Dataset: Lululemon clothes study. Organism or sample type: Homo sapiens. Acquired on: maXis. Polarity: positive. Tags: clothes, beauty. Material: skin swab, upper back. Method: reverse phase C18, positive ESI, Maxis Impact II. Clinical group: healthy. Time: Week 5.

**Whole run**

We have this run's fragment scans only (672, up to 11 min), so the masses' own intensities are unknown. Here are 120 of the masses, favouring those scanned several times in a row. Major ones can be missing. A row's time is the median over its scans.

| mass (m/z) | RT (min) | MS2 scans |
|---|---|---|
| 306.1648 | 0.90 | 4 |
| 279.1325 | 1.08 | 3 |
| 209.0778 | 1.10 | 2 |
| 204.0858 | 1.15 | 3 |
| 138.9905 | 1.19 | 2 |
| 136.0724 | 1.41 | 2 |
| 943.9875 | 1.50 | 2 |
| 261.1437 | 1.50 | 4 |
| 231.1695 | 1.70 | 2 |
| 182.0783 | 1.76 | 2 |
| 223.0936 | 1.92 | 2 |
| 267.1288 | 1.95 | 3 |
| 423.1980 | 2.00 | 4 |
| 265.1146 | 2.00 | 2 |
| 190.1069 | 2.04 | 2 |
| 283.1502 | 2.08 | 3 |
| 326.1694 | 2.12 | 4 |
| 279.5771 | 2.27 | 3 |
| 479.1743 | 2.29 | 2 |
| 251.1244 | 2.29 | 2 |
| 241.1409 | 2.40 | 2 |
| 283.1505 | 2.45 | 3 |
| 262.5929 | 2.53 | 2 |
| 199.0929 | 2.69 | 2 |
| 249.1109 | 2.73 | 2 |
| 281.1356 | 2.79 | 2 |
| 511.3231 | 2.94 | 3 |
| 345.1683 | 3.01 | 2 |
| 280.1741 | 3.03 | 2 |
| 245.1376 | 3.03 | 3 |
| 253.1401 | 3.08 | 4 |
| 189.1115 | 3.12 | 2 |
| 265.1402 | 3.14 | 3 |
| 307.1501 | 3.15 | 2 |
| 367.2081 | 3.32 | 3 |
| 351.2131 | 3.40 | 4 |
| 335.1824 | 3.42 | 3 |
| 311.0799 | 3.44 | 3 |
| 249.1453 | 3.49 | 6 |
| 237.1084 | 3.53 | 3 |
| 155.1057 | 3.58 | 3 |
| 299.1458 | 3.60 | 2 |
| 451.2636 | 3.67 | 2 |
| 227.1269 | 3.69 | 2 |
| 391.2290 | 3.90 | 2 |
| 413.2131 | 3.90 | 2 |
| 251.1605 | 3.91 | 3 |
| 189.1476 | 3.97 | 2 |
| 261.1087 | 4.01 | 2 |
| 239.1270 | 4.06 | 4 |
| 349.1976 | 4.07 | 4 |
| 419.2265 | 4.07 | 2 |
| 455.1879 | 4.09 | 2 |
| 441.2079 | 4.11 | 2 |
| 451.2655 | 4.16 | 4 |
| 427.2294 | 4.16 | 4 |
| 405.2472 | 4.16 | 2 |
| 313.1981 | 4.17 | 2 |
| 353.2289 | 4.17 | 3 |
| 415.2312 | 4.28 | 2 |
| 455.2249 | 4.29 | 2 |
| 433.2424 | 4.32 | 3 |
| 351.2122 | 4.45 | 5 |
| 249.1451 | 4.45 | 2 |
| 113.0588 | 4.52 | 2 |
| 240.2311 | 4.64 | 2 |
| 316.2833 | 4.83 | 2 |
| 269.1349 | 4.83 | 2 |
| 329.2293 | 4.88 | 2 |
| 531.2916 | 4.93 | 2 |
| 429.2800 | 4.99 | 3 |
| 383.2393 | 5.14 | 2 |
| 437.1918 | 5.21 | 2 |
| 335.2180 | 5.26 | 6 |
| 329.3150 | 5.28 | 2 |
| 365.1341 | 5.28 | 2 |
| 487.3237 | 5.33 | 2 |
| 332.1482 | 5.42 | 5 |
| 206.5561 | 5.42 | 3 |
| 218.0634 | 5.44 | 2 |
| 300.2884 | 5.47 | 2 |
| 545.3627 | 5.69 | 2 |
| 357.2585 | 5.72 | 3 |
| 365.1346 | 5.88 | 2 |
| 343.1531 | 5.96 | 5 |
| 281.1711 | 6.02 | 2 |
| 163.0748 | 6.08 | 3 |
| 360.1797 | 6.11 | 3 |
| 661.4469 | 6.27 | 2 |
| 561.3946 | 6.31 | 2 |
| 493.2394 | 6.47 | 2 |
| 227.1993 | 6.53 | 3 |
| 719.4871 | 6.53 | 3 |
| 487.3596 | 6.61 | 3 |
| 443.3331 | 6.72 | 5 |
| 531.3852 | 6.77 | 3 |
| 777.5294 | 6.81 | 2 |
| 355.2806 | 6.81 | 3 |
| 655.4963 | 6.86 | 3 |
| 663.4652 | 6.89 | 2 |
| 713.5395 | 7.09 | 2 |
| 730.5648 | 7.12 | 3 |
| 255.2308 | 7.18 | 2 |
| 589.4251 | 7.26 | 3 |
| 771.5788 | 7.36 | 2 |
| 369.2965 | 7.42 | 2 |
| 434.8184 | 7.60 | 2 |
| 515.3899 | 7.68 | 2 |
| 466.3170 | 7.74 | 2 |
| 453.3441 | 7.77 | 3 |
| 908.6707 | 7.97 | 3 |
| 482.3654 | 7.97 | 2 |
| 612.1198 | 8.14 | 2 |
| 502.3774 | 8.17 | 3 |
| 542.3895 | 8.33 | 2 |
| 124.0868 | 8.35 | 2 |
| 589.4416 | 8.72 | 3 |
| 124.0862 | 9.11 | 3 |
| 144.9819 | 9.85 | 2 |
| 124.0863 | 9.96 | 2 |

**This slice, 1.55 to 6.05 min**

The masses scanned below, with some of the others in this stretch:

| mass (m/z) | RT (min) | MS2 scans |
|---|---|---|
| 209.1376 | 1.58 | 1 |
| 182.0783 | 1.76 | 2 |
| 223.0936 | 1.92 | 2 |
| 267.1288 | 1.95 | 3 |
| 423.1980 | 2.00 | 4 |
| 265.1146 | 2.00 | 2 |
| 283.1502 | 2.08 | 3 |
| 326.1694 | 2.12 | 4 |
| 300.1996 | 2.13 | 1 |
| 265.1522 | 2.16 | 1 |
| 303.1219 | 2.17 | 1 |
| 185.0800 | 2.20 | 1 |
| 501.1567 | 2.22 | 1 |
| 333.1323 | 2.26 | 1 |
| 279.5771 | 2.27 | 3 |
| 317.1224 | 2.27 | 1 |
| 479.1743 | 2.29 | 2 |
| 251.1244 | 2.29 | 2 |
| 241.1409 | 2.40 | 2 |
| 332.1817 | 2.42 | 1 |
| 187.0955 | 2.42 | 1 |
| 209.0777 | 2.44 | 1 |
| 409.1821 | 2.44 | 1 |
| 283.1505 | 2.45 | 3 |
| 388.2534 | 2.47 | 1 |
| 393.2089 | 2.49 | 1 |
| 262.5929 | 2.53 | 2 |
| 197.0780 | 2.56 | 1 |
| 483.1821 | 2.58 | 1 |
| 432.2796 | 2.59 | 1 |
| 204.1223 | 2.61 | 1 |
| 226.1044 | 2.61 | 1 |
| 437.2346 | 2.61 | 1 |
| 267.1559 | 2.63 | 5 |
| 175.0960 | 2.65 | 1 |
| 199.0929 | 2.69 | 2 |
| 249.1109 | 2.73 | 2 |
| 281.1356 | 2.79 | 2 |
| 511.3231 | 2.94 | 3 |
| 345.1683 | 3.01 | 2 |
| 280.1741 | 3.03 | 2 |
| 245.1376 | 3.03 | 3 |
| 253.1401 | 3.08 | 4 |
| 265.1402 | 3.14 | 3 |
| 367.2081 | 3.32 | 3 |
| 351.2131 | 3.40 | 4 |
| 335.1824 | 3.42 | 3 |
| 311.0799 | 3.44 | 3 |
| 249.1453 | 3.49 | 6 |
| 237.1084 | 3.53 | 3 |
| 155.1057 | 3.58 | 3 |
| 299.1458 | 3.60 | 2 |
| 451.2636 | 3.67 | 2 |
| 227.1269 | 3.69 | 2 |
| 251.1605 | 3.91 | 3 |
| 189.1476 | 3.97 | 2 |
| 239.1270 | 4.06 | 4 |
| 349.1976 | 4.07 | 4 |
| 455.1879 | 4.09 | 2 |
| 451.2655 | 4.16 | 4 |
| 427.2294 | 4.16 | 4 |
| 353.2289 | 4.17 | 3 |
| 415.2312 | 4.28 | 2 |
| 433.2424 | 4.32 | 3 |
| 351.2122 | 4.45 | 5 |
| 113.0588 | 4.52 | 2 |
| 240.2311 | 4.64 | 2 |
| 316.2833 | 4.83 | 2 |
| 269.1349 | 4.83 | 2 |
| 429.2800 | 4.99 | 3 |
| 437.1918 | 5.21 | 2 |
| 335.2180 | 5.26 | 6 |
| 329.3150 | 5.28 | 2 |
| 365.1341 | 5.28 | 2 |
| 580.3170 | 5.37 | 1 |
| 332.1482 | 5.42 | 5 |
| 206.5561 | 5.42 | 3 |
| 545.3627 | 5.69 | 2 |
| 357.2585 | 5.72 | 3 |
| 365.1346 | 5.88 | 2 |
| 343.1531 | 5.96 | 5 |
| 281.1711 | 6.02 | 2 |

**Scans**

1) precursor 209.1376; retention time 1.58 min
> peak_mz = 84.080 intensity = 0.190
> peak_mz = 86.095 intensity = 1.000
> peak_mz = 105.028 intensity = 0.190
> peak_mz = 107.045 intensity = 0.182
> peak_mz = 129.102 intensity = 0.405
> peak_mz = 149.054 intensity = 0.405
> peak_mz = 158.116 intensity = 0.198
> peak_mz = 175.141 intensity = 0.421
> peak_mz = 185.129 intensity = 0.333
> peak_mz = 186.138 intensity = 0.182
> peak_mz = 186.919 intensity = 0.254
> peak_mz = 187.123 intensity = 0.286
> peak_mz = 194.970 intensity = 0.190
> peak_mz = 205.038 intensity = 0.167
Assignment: Fragments with one fitting formula: 86.095 C5H12N+, 84.080 C5H10N+. Commonly read as 86.095 (leucine or isoleucine immonium), 84.080 (lysine or pipecolate immonium), though other structures fit. No formula scored well. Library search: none.

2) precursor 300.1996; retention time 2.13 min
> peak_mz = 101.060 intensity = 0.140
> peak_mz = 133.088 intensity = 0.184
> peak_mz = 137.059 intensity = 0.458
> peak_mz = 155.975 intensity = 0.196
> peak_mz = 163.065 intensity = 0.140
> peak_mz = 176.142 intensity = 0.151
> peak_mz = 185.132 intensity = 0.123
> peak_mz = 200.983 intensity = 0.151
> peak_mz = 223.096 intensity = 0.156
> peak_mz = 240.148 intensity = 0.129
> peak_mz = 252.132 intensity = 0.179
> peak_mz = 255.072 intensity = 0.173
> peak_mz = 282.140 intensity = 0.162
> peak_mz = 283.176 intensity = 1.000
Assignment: Mass differences fit NH3 to 283.176. The ion is C12H30NO7+. A better scan would help confirm this.

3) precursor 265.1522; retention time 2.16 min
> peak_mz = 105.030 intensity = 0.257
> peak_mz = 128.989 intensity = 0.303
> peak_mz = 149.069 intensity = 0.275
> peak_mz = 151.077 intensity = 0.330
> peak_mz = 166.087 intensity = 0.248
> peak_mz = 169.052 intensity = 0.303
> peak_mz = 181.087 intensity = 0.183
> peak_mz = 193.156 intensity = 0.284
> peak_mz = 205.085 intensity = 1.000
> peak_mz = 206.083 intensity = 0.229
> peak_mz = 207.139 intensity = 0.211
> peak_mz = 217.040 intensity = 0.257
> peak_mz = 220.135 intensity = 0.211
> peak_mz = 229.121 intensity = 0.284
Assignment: Best ion formula, uncertain: C14H21N2O3+. A better scan would help confirm this. Confidence 0.56.

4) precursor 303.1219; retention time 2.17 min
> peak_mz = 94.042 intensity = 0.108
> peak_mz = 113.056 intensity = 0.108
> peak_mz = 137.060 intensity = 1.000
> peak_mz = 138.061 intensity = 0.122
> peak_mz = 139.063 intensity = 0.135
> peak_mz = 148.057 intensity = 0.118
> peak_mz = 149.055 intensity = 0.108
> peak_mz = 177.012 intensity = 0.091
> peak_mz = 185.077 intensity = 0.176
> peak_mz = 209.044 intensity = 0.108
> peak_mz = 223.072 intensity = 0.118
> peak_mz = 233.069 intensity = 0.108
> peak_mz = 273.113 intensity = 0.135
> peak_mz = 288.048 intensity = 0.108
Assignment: Mass differences fit CH2O to 273.113. Best ion formula, uncertain: C17H19O5+. Confidence 0.60.

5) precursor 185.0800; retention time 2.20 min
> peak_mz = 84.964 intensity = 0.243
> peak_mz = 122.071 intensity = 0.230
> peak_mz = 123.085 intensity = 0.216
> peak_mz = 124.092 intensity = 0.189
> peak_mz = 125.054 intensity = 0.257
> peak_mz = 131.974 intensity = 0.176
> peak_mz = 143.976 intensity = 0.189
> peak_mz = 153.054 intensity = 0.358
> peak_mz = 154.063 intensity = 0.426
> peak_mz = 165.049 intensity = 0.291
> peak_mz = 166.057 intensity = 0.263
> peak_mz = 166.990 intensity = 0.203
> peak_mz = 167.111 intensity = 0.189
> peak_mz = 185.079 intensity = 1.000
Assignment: Mass differences fit CH4O to 153.054. The ion is C9H13O4+. A better scan would help confirm this. Some main peaks are unassigned, so the spectrum may be mixed.

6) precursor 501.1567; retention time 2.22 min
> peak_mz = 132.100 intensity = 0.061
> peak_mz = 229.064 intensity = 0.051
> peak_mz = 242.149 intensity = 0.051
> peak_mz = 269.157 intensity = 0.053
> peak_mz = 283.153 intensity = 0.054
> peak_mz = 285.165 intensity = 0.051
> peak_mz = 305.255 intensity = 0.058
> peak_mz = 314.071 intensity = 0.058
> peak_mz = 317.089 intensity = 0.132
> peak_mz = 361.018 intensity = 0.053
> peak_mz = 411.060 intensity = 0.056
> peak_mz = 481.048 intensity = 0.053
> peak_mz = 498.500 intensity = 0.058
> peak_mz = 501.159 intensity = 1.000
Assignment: C20H30NaO13+; most likely C20H30O13 as [M+Na]+. No structure assigned. This ion alone may not settle the call. Confidence 0.78.

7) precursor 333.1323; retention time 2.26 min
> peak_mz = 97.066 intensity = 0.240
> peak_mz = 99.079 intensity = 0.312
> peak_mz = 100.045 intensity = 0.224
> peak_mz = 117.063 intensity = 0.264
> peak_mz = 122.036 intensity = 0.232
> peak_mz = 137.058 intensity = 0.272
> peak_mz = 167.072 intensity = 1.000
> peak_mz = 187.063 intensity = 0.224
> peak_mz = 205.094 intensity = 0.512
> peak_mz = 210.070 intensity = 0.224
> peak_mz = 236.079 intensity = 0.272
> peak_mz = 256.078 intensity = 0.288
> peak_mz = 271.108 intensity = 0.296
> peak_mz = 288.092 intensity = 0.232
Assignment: Best ion formula, uncertain: C18H21O6+. A better scan would help confirm this. Some main peaks are unassigned, so the spectrum may be mixed.

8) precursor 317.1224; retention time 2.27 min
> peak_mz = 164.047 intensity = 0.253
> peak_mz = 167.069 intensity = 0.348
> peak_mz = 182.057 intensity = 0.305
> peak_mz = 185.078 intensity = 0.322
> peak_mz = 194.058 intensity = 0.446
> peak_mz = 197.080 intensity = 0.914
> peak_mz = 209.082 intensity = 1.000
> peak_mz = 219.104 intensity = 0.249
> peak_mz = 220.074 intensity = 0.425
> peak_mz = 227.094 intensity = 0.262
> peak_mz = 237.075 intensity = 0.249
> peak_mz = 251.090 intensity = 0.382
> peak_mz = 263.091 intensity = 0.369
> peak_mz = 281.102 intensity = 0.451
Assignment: Mass differences fit 2 H2O to 281.102, 3 H2O to 263.091. Best ion formula, uncertain: C14H21O8+. Possibly formed in the source. Confidence 0.84.

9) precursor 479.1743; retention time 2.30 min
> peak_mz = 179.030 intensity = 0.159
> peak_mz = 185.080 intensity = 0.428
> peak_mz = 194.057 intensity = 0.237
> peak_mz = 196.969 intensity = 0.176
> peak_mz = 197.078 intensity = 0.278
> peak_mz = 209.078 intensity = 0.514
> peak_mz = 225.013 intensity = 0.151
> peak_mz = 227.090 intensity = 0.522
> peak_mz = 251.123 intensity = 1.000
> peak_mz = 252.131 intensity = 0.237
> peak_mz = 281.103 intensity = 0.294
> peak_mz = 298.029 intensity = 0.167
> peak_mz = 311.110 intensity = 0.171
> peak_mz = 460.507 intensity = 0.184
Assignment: Appears at about the same time as scan 6, and the two masses fit one molecule, C20H30O13, as [M+Na]+ there and [M+H]+ here. That would make the ion C20H31O13+.

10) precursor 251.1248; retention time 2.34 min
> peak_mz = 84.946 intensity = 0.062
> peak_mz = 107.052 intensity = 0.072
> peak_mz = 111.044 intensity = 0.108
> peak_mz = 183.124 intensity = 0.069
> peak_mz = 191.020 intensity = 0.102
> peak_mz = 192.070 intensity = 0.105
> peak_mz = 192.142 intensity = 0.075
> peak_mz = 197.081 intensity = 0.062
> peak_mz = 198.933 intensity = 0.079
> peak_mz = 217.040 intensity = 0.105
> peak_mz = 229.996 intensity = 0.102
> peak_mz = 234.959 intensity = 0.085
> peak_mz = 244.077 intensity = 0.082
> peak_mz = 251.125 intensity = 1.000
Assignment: Best ion formula, uncertain: C12H20NaO4+. A better scan would help confirm this.

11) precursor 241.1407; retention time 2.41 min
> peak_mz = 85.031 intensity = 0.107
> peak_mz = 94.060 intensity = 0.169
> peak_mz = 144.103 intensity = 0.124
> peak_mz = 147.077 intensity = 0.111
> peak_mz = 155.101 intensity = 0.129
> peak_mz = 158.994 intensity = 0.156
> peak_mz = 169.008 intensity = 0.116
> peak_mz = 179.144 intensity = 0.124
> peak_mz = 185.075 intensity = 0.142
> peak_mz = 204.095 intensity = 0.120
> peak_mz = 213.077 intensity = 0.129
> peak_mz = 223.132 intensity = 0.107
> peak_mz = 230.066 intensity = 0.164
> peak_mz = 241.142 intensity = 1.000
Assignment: Mass differences fit H2O to 223.132. Best ion formula, uncertain: C13H21O4+. A better scan would help confirm this.

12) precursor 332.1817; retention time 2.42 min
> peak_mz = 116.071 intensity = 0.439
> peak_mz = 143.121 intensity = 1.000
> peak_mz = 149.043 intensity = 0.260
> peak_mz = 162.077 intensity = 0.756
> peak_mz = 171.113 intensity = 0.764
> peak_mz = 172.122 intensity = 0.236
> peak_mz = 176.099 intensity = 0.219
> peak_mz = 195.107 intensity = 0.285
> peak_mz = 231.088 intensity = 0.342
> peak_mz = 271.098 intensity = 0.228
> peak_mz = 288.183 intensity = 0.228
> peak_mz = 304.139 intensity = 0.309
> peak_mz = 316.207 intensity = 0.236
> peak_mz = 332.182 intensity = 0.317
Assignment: Best ion formula, uncertain: C14H26N3O6+. A better scan would help confirm this.

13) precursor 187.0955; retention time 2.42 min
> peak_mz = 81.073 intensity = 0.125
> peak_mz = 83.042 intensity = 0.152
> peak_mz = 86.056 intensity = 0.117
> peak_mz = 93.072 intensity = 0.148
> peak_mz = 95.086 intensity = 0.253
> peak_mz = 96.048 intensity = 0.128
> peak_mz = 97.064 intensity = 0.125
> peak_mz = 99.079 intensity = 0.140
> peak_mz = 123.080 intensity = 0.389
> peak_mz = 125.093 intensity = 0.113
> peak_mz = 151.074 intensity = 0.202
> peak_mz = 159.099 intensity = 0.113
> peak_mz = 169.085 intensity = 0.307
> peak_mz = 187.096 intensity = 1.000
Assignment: Mass differences fit H2O to 169.085, CO to 159.099, 2 H2O to 151.074, CH2O2 + H2O to 123.080. C9H15O4+; most likely C9H14O4 as [M+H]+. No structure assigned. Confidence 0.72.
Possible structures for C9H14O4 [M+H]+ (probability):
- 0.12 5-(2-Methylpropyl)tetrahydro-2-oxo-3-furancarboxylic acid, CC(C)CC1CC(C(=O)O)C(=O)O1
- 0.05 2-(5,5-dimethyl-6-oxooxan-2-yl)acetic acid, CC1(C)CCC(CC(=O)O)OC1=O
- 0.04 3-(4,4-dimethyl-5-oxooxolan-2-yl)propanoic acid, CC1(C)CC(CCC(=O)O)OC1=O
- 0.79 other

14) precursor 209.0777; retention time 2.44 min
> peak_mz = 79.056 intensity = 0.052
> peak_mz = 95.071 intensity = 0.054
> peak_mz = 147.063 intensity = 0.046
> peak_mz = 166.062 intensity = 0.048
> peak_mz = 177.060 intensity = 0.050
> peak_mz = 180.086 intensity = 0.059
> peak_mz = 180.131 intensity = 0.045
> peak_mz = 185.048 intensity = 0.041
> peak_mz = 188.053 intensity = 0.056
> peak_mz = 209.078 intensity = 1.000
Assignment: Elutes with scan 13, and the two masses fit one molecule, C9H14O4, as [M+H]+ there and [M+Na]+ here. That would make the ion C9H14NaO4+.

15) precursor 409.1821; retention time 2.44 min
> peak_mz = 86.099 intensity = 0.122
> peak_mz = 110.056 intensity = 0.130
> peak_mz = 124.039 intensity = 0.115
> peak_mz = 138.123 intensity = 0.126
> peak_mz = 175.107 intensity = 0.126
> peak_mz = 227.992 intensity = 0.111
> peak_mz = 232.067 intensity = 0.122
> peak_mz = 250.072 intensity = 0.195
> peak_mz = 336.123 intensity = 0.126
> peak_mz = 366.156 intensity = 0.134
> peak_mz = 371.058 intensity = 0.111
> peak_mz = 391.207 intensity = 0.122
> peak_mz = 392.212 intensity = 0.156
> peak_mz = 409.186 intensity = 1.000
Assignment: Best ion formula, uncertain: C19H30NaO8+. This ion alone may not settle the call. Some main peaks are unassigned, so the spectrum may be mixed.

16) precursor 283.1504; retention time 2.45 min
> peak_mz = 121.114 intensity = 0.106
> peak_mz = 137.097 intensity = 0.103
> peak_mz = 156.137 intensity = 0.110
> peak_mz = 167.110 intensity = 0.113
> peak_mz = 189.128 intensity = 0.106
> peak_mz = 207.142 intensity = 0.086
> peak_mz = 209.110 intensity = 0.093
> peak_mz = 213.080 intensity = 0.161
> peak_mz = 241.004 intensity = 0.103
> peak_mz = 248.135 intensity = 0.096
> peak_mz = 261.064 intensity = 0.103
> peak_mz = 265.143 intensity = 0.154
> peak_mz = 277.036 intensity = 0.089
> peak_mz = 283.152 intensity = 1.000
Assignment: Mass differences fit H2O to 265.143. Best ion formula, uncertain: C15H23O5+. A better scan would help confirm this.

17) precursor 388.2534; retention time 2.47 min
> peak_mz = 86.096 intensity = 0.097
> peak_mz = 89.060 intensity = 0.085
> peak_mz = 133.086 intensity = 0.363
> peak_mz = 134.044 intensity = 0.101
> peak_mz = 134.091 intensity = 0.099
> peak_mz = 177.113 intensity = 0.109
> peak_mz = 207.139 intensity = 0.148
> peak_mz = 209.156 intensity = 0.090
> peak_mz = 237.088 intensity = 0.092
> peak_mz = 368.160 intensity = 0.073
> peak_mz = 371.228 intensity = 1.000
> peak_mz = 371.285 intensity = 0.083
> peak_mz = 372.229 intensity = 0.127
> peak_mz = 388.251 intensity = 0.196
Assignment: Mass differences fit NH3 to 371.228. [M+NH4]+ of C16H34O9, probably Octaethylene glycol, OCCOCCOCCOCCOCCOCCOCCOCCO. A better scan would help confirm this. Confidence 0.78.
Possible structures for C16H34O9 [M+NH4]+ (probability):
- 0.78 Octaethylene glycol, OCCOCCOCCOCCOCCOCCOCCOCCO
- 0.22 other

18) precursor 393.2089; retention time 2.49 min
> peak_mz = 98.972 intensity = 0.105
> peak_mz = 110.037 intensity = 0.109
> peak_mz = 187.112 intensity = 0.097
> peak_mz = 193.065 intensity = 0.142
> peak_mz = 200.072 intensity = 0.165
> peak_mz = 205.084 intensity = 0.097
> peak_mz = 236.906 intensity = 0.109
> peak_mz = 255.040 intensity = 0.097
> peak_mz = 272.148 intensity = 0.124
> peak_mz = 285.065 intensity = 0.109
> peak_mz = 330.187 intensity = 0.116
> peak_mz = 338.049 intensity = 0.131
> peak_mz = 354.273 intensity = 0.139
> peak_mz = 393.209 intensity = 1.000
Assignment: Appears at about the same time as scan 17, and the two masses fit one molecule, C16H34O9, as [M+NH4]+ there and [M+Na]+ here. The ion is then C16H34NaO9+.

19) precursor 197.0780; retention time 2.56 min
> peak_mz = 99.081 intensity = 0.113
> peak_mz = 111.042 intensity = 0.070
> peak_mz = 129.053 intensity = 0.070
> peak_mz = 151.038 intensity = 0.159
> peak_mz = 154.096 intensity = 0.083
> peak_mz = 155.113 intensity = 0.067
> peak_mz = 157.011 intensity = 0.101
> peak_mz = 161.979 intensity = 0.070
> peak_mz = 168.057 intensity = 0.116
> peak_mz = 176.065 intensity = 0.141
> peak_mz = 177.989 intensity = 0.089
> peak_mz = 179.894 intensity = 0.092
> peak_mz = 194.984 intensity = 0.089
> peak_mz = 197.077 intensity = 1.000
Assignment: Mass differences fit C2H6O to 151.038. Best ion formula, uncertain: C8H14NaO4+. A better scan would help confirm this.

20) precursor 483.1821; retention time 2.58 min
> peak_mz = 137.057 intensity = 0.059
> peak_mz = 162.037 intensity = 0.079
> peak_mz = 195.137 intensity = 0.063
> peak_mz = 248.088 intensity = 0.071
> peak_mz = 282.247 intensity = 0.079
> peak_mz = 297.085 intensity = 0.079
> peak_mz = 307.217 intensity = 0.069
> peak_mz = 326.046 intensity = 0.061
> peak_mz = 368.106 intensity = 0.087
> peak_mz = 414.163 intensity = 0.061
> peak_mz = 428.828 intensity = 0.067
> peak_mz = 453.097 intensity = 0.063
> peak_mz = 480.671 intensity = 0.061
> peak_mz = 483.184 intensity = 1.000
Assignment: The ion is C21H32NaO11+. This ion alone may not settle the call.

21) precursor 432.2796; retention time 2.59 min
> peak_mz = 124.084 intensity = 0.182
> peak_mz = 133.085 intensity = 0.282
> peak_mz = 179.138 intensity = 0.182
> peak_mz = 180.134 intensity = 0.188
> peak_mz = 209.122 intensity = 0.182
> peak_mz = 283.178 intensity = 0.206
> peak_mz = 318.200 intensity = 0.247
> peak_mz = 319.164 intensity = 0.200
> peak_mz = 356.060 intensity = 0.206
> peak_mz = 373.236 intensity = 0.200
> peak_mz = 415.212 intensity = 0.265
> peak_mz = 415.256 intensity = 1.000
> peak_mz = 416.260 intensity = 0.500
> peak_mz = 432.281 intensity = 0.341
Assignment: Mass differences fit NH3 to 415.256. The ion is C18H42NO10+. A better scan would help confirm this.

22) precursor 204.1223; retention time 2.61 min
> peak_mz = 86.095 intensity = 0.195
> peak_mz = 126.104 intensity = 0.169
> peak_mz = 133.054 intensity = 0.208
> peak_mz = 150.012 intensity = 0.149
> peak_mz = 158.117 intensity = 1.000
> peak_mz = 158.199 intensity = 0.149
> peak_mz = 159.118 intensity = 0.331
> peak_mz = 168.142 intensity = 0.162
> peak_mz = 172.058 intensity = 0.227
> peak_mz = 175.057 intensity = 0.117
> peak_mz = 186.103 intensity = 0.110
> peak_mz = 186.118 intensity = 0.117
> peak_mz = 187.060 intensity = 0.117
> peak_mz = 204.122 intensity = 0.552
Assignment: Mass differences fit CH2O2 to 158.117. Best ion formula, uncertain: C9H18NO4+.

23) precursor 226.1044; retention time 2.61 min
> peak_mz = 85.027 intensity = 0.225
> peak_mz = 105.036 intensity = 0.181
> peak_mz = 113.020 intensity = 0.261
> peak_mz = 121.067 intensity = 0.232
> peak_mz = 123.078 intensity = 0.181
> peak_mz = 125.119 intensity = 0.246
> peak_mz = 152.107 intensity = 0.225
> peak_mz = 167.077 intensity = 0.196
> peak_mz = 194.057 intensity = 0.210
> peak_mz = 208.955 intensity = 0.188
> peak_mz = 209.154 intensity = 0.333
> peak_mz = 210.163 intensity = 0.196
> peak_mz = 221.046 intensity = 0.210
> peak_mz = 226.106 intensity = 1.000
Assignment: Best ion formula, uncertain: C9H17NNaO4+. This ion alone may not settle the call.

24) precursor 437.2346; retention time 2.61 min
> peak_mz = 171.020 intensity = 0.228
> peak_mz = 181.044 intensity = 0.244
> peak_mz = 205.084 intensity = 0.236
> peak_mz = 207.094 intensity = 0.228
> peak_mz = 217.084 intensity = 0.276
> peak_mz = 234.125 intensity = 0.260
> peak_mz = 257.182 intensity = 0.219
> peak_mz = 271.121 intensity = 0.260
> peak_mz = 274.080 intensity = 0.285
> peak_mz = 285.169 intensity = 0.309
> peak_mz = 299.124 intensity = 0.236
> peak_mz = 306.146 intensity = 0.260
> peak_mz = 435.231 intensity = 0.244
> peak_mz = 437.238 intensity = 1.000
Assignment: Best ion formula, uncertain: C18H38NaO10+. This ion alone may not settle the call.

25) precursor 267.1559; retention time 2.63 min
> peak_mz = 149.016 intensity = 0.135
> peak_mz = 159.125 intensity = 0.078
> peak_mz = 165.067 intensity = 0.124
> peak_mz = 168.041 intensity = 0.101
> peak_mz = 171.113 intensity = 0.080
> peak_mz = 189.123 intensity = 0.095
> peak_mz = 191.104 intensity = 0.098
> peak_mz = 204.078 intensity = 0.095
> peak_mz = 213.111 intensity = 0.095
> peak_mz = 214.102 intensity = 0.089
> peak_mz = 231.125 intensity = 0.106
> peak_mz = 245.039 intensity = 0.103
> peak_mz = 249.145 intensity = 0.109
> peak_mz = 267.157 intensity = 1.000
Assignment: Mass differences fit H2O to 249.145. Best ion formula, uncertain: C15H23O4+. A better scan would help confirm this.

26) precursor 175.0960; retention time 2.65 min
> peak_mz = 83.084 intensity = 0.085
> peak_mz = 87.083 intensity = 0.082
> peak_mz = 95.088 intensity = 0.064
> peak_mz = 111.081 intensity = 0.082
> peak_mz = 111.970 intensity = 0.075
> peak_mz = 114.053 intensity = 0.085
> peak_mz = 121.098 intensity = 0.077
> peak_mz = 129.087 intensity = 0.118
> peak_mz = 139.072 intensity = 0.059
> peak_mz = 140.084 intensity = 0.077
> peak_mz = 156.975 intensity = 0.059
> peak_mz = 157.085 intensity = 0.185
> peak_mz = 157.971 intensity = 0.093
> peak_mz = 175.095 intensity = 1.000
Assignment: Mass differences fit H2O to 157.085, CH2O2 + H2O to 111.081. C8H15O4+; most likely C8H14O4 as [M+H]+. No structure assigned.

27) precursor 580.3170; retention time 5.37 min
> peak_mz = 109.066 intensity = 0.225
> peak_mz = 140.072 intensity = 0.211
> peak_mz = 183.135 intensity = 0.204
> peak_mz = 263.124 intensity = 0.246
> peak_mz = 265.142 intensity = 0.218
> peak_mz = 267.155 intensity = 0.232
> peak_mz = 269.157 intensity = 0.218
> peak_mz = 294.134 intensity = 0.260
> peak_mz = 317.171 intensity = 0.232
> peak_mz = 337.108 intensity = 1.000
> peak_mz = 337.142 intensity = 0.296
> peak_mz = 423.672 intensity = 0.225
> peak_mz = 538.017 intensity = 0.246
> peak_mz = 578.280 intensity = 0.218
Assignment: Fragments with one fitting formula: 109.066 C7H9O+. No formula scored well. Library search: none.

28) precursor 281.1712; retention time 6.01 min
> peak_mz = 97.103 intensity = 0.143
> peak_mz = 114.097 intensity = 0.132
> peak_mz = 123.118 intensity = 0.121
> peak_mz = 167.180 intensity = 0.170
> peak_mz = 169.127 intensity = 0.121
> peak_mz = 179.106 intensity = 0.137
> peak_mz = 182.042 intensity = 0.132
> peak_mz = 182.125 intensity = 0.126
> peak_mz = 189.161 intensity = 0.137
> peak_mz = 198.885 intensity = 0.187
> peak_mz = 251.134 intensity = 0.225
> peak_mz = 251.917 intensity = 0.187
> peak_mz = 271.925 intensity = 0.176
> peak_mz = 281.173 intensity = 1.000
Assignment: Fragments with one fitting formula: 167.180 C12H23+, 123.118 C9H15+, 97.103 C7H13+. No formula scored well. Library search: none.

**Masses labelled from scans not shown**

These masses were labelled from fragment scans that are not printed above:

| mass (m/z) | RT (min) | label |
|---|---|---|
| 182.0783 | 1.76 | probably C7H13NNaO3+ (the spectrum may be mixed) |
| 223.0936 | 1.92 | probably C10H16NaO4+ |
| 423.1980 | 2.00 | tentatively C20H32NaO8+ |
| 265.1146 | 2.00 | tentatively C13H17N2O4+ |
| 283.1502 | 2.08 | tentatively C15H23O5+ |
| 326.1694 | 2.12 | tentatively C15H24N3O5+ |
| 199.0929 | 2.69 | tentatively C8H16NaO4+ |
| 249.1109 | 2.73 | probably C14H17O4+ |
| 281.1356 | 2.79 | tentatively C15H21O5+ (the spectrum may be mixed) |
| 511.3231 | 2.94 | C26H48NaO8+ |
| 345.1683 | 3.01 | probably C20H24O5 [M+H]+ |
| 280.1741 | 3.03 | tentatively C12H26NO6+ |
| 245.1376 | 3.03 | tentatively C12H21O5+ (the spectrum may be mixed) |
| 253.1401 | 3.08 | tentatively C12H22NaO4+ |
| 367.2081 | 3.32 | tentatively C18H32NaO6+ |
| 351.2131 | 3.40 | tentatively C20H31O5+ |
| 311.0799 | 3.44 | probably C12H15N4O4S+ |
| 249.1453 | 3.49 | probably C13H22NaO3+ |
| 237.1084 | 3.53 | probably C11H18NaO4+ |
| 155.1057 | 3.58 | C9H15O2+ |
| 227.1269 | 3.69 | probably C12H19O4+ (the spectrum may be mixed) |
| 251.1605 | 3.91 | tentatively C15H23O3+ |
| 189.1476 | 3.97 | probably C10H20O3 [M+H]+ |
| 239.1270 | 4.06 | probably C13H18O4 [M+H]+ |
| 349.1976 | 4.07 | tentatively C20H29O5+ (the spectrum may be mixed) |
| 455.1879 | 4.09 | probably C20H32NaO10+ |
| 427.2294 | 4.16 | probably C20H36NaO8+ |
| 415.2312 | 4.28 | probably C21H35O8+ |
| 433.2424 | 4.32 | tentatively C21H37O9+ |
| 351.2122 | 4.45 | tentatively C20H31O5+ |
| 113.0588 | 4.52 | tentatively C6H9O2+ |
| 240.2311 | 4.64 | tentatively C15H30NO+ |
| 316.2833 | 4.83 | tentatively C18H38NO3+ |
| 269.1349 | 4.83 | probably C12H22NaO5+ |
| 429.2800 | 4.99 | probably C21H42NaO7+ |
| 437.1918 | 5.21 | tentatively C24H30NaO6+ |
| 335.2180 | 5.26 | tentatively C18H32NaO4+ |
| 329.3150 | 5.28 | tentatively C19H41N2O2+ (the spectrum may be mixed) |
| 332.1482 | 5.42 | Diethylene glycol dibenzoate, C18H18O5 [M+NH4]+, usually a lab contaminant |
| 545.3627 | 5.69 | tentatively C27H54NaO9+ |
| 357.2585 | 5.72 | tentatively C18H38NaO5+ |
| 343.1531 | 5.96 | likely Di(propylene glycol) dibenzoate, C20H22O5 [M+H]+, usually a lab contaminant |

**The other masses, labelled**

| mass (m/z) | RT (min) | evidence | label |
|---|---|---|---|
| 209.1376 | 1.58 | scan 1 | no label |
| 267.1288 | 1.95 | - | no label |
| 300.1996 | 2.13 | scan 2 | probably C12H30NO7+ |
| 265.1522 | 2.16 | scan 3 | tentatively C14H21N2O3+ |
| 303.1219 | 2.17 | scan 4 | tentatively C17H19O5+ |
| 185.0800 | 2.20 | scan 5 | probably C9H13O4+ (the spectrum may be mixed) |
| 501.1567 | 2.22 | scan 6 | probably C20H30O13 [M+Na]+ |
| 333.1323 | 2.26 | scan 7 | tentatively C18H21O6+ (the spectrum may be mixed) |
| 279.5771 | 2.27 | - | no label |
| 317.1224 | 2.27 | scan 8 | tentatively C14H21O8+ |
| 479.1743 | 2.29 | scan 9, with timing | probably [M+H]+ of the molecule that gives 501.1567 (C20H30O13) |
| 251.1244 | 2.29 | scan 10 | tentatively C12H20NaO4+ |
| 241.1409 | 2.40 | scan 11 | tentatively C13H21O4+ |
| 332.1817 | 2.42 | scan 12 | tentatively C14H26N3O6+ |
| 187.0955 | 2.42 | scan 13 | probably C9H14O4 [M+H]+ |
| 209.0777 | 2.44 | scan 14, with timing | probably [M+Na]+ of the molecule that gives 187.0955 (C9H14O4) |
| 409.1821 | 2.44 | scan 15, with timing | tentatively C19H30NaO8+ (the spectrum may be mixed), though it may just be [M+K]+ of the molecule that gives 388.2534 (likely Octaethylene glycol), usually a lab contaminant |
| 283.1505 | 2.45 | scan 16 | tentatively C15H23O5+ |
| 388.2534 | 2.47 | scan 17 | likely Octaethylene glycol, C16H34O9 [M+NH4]+, usually a lab contaminant |
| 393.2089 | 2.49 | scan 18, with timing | probably [M+Na]+ of the molecule that gives 388.2534 (likely Octaethylene glycol), usually a lab contaminant |
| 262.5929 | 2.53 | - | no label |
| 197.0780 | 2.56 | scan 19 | tentatively C8H14NaO4+ |
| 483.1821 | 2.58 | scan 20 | probably C21H32NaO11+ |
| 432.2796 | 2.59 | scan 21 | probably C18H42NO10+ |
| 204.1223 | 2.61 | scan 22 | tentatively C9H18NO4+ |
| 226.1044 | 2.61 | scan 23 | tentatively C9H17NNaO4+ |
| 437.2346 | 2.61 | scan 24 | tentatively C18H38NaO10+ |
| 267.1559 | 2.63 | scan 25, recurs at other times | tentatively C15H23O4+ (perhaps background, or a peak's tail) |
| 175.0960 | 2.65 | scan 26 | probably C8H14O4 [M+H]+ |
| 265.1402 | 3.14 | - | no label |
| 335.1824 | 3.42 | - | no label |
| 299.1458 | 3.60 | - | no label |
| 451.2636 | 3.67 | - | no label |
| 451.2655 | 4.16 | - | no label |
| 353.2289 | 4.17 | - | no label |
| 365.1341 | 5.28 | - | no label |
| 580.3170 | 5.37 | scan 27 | no label |
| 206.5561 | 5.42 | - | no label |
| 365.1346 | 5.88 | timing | probably [M+Na]+ of the molecule that gives 343.1531 (likely Di(propylene glycol) dibenzoate), usually a lab contaminant |
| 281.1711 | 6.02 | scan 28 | no label |

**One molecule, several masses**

- At 2.22 min, 2 masses probably come from one molecule, C20H30O13: 501.1567 [M+Na]+ and 479.1743 [M+H]+.
- At 2.42 min, 2 masses probably come from one molecule, C9H14O4: 187.0955 [M+H]+ and 209.0777 [M+Na]+.
- At 2.47 min, 2 masses probably come from one molecule, likely Octaethylene glycol (C16H34O9), usually a lab contaminant: 388.2534 [M+NH4]+ and 393.2089 [M+Na]+.
- At 5.96 min, 2 masses probably come from one molecule, likely Di(propylene glycol) dibenzoate (C20H22O5), usually a lab contaminant: 343.1531 [M+H]+ and 365.1346 [M+Na]+.